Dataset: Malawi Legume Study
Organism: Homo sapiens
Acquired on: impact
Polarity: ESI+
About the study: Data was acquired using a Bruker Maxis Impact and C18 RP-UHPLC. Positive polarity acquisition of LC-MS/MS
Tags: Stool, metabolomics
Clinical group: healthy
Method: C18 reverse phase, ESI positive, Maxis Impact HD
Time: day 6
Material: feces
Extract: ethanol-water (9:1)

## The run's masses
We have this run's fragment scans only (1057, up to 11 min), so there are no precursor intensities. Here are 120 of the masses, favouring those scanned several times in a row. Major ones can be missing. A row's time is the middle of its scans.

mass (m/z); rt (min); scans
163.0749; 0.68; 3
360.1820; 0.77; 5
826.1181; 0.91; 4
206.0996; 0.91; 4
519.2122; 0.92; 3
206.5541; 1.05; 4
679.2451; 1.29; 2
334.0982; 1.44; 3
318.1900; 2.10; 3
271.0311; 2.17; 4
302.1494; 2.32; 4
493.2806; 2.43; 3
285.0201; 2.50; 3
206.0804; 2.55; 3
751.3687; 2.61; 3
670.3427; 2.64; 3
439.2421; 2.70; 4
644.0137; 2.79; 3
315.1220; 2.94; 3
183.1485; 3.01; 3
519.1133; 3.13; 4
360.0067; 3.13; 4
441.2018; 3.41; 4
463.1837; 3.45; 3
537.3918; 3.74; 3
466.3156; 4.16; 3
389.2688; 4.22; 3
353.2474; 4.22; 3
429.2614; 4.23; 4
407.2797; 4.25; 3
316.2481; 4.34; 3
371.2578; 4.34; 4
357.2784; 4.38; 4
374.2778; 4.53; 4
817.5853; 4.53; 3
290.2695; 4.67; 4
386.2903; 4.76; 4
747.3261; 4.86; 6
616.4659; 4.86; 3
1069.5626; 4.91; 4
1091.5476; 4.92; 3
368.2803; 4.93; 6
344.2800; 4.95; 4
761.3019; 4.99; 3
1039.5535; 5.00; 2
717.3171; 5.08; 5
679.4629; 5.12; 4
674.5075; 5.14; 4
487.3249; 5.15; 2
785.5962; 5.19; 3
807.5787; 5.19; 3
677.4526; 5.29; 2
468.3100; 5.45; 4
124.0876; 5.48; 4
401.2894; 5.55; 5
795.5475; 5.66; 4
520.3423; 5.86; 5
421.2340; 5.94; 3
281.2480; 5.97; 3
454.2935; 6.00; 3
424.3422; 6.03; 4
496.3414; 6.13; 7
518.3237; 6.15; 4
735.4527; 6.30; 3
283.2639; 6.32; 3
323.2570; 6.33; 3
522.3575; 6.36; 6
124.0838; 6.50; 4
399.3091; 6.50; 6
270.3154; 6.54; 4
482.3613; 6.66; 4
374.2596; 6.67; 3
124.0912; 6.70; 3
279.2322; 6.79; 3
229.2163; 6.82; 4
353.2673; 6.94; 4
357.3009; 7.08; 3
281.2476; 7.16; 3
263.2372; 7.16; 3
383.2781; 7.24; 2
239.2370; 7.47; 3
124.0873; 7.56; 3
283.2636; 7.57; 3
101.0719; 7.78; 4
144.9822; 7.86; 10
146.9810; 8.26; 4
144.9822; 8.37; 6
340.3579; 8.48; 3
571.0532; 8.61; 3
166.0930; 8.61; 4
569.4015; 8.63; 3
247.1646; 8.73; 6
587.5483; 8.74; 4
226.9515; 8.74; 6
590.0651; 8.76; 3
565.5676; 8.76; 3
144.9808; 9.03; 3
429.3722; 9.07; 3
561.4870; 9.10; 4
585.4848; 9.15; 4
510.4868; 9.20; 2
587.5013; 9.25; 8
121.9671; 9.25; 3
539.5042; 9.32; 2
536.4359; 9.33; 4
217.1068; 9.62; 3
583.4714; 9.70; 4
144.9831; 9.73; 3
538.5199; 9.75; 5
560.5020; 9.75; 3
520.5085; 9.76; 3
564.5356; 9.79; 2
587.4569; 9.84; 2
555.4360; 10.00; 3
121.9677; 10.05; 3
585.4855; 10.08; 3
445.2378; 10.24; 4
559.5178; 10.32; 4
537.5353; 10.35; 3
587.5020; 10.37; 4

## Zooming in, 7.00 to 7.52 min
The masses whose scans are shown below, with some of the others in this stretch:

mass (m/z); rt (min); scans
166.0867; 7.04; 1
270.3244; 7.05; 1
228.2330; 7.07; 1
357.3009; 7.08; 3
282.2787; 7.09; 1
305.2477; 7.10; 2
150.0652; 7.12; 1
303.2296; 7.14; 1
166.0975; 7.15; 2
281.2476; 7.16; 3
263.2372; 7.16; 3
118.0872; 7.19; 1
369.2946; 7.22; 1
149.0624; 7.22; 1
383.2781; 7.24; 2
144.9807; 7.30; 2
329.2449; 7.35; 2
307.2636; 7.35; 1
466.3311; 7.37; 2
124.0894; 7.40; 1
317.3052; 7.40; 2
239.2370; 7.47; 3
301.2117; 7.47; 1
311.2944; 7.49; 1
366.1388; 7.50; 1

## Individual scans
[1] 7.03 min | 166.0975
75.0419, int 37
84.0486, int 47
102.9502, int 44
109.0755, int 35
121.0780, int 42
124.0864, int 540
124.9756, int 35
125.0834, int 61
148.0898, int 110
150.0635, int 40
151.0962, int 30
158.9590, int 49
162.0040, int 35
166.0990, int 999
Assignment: C8H12N3O+; most likely C8H11N3O as [M+H]+. No structure assigned. Estimated probability 0.90. Class: Organonitrogen compounds. A better scan would help confirm this.
Peak assignments: 109.0755 C6H9N2+; 124.0864 C6H10N3+; 166.0990 precursor
Possible structures for C8H11N3O [M+H]+ (probability): 0.06 N-(2,5-dimethylpyrimidin-4-yl)acetamide, CC(=O)Nc1nc(C)ncc1C (in silico); 0.05 N-(2,6-dimethylpyrimidin-4-yl)acetamide, CC(=O)Nc1cc(C)nc(C)n1 (in silico); 0.05 N-(4,6-dimethylpyrimidin-2-yl)acetamide, CC(=O)Nc1nc(C)cc(C)n1; 0.84 none of these

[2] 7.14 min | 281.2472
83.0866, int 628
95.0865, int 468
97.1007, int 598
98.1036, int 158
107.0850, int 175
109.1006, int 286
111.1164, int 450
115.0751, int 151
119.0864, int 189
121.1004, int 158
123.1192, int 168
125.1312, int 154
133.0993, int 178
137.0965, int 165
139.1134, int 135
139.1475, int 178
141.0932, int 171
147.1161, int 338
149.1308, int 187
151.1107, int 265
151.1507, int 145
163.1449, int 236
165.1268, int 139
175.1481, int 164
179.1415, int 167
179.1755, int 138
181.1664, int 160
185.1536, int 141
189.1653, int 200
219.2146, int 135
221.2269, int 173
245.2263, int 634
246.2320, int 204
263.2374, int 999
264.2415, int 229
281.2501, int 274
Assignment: C18H33O2+; most likely C18H32O2 as [M+H]+. No structure assigned. Estimated probability 0.82. Class: Fatty Acyls.
Peak assignments: 83.0866 C6H11+; 95.0865 C7H11+; 97.1007 C7H13+; 107.0850 C8H11+; 109.1006 C8H13+; 111.1164 C8H15+; 115.0751 C6H11O2+; 119.0864 C9H11+; 121.1004 C9H13+; 125.1312 C9H17+; 137.0965 C9H13O+; 139.1475 C10H19+; 147.1161 C11H15+; 151.1107 C10H15O+; 165.1268 C11H17O+; 179.1415 C12H19O+; 185.1536 C11H21O2+; 221.2269 C16H29+; 245.2263 C18H29+; 263.2374 C18H31O+; 281.2501 precursor

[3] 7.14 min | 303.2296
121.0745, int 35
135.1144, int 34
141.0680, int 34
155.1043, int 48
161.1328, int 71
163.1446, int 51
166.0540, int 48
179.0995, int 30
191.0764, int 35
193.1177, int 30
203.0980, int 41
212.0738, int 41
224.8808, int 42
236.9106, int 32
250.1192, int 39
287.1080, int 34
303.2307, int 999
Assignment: Appears at about the same time as scan 2, and together they fit one molecule, C18H32O2, as [M+H]+ there and [M+Na]+ here. Going by this scan only: Best ion formula, uncertain: C20H31O2+. A better scan would help confirm this.

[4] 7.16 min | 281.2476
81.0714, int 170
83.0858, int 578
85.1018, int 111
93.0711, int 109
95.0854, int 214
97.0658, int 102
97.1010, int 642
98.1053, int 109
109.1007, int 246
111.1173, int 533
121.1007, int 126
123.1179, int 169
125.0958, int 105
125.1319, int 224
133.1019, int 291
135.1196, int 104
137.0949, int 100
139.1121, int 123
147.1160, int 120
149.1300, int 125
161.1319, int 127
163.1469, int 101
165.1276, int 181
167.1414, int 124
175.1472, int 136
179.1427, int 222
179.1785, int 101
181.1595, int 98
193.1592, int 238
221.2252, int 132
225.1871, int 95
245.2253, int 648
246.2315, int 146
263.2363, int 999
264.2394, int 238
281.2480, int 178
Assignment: C18H33O2+; most likely C18H32O2 as [M+H]+. No structure assigned. Estimated probability 0.83. Class: Fatty Acyls.
Peak assignments: 83.0858 C6H11+; 85.1018 C6H13+; 93.0711 C7H9+; 95.0854 C7H11+; 97.0658 C6H9O+; 97.1010 C7H13+; 109.1007 C8H13+; 111.1173 C8H15+; 121.1007 C9H13+; 123.1179 C9H15+; 125.0958 C8H13O+; 125.1319 C9H17+; 133.1019 C10H13+; 137.0949 C9H13O+; 139.1121 C9H15O+; 147.1160 C11H15+; 163.1469 C12H19+; 165.1276 C11H17O+; 167.1414 C11H19O+; 179.1427 C12H19O+; 179.1785 C13H23+; 181.1595 C12H21O+; 193.1592 C13H21O+; 221.2252 C16H29+; 245.2253 C18H29+; 263.2363 C18H31O+; 281.2480 precursor

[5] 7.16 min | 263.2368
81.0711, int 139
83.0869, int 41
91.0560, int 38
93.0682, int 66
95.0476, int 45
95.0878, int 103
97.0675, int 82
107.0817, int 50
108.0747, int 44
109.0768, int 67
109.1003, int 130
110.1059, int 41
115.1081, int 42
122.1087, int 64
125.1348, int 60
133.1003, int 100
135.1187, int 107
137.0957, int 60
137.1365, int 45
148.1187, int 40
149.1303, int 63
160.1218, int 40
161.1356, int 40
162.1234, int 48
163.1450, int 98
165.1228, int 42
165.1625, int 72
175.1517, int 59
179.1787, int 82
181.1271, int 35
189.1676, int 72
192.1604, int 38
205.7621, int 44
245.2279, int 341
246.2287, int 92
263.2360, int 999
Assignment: Comes out with scan 2, and the two masses fit one molecule, C18H32O2, as [M+H]+ there and [M+H-H2O]+ here. So this ion is probably C18H31O+.

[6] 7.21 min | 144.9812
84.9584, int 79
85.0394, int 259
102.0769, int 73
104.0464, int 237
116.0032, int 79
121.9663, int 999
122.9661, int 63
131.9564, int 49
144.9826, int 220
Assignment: Likely inorganic or metal-containing ion. A better scan would help confirm this. Estimated probability 0.52.

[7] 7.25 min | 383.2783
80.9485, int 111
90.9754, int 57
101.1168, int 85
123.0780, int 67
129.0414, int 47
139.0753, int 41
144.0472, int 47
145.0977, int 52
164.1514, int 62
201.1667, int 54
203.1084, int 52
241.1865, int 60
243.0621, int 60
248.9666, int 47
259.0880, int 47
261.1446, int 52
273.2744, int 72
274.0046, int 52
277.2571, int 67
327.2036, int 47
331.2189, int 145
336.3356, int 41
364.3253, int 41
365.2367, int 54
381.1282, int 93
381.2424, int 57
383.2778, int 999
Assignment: Best ion formula, uncertain: C22H39O5+. A better scan would help confirm this.

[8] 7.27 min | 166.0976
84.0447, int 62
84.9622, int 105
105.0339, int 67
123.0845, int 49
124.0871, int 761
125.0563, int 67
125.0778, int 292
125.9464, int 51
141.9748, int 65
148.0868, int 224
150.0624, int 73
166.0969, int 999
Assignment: C8H12N3O+; most likely C8H11N3O as [M+H]+. No structure assigned. Estimated probability 0.91.
Peak assignments: 84.0447 C4H6NO+; 105.0339 C7H5O+; 124.0871 C6H10N3+; 148.0868 C8H10N3+; 166.0969 precursor
Possible structures for C8H11N3O [M+H]+ (probability): 0.35 N-(4,6-dimethylpyrimidin-2-yl)acetamide, CC(=O)Nc1nc(C)cc(C)n1; 0.05 N-(2,4-diaminophenyl)acetamide, CC(=O)Nc1ccc(N)cc1N; 0.60 none of these

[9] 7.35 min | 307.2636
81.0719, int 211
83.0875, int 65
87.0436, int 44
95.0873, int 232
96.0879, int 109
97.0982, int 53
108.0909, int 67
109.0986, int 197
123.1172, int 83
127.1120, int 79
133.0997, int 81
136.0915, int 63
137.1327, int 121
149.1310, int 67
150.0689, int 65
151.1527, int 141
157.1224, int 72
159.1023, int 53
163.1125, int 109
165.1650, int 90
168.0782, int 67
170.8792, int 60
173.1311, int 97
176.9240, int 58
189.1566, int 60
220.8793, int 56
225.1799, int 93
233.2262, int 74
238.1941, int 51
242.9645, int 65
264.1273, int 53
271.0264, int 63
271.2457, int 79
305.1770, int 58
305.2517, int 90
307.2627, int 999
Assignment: The ion is C20H35O2+.

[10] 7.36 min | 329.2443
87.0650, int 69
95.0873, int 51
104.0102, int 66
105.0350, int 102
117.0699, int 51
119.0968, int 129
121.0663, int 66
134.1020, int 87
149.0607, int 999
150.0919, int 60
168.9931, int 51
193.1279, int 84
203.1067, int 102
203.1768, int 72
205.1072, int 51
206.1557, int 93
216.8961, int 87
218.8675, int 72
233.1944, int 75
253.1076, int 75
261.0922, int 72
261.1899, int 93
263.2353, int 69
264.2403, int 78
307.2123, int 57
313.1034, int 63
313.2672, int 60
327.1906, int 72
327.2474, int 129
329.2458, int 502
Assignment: The ion is C20H34NaO2+. This ion alone may not settle the call.

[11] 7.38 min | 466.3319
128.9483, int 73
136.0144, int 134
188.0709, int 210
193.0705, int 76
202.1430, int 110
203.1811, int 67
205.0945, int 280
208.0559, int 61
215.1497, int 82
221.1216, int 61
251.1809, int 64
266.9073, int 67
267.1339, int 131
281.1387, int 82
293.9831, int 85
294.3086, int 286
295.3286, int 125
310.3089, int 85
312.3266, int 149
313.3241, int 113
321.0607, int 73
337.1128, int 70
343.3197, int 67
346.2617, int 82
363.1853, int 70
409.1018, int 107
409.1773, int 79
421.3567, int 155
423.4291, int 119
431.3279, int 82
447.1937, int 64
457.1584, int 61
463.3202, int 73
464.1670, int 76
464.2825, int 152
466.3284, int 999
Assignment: The ion is C23H49NO6P+. A better scan would help confirm this.

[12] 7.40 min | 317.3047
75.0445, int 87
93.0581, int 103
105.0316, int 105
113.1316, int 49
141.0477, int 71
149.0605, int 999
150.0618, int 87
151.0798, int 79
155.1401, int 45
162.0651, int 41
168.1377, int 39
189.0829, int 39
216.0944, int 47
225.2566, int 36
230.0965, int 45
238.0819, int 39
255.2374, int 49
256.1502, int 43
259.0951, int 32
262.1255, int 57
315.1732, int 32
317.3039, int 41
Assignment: The ion is C19H41O3+. A better scan would help confirm this.

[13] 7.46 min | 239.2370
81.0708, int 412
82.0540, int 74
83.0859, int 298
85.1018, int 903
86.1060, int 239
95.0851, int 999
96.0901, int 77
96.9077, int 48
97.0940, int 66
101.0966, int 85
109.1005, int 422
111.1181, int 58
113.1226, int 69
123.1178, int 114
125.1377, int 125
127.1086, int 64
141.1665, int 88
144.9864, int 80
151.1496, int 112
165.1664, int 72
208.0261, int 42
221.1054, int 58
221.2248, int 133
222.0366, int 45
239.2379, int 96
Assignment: The ion is C16H31O+. Estimated probability 1.00. Class: Fatty Acyls.
Peak assignments: 81.0708 C6H9+; 83.0859 C6H11+; 85.1018 C6H13+; 95.0851 C7H11+; 101.0966 C6H13O+; 109.1005 C8H13+; 111.1181 C8H15+; 123.1178 C9H15+; 221.2248 C16H29+; 239.2379 precursor

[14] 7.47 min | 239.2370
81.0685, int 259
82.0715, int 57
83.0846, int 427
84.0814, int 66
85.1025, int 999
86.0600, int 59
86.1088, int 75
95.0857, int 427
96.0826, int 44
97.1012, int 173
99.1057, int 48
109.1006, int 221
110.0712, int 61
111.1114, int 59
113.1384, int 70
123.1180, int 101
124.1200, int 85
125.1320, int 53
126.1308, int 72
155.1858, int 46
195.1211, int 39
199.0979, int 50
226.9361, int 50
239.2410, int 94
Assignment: The ion is C16H31O+. Estimated probability 1.00. Class: Fatty Acyls.
Peak assignments: 81.0685 C6H9+; 83.0846 C6H11+; 85.1025 C6H13+; 95.0857 C7H11+; 97.1012 C7H13+; 109.1006 C8H13+; 123.1180 C9H15+; 125.1320 C9H17+

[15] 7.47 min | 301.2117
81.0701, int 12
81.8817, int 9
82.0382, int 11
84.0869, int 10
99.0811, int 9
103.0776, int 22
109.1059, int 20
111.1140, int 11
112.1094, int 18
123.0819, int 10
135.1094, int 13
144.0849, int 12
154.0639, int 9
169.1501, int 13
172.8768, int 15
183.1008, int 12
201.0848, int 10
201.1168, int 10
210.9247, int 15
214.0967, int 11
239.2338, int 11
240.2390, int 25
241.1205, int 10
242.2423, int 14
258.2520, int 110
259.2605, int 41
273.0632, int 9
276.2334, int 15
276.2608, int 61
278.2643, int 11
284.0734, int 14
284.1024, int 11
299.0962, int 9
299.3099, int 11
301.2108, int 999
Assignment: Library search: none. Formula: undetermined. Low-mass fragments fit 123.0819 C8H11O+, 81.0701 C6H9+.

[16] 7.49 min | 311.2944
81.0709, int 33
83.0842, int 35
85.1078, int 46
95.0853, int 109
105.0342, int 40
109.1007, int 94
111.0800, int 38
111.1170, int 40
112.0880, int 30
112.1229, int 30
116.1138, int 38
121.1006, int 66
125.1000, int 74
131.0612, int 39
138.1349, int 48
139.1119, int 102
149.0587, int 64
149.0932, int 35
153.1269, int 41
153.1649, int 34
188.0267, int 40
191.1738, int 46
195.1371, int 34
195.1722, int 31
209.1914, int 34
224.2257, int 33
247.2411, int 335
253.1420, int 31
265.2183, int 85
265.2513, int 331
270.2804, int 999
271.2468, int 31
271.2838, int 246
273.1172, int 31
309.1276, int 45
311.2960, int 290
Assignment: Best ion formula, uncertain: C20H39O2+. Much of the strong signal is not assigned to this ion.

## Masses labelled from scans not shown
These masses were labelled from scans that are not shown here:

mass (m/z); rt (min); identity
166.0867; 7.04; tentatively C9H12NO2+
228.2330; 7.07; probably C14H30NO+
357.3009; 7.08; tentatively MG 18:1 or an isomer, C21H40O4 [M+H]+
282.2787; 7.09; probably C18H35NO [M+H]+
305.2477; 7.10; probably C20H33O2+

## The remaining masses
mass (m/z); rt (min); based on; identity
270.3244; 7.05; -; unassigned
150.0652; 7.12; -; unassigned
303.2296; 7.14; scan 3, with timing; tentatively C20H31O2+, though it may just be [M+Na]+ of the molecule that gives 281.2476 (C18H32O2)
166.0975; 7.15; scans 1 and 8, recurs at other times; probably C8H11N3O [M+H]+ (perhaps background, or a peak's tail)
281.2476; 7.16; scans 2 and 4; probably C18H32O2 [M+H]+
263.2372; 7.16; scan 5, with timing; probably [M+H-H2O]+ of the molecule that gives 281.2476 (C18H32O2)
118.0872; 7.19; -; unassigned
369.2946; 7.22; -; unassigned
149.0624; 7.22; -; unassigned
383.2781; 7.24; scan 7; tentatively C22H39O5+
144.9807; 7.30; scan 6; probably an inorganic or metal-containing ion
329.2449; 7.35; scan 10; probably C20H34NaO2+
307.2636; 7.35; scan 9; probably C20H35O2+
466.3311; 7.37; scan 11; probably C23H49NO6P+
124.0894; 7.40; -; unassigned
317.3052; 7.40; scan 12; probably C19H41O3+
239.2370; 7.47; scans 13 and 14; C16H31O+
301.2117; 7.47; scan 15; unassigned
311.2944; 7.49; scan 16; tentatively C20H39O2+ (the spectrum may be mixed)
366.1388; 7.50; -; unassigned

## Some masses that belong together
- At 7.16 min, 2 masses probably come from one molecule, C18H32O2: 281.2476 [M+H]+ and 263.2372 [M+H-H2O]+.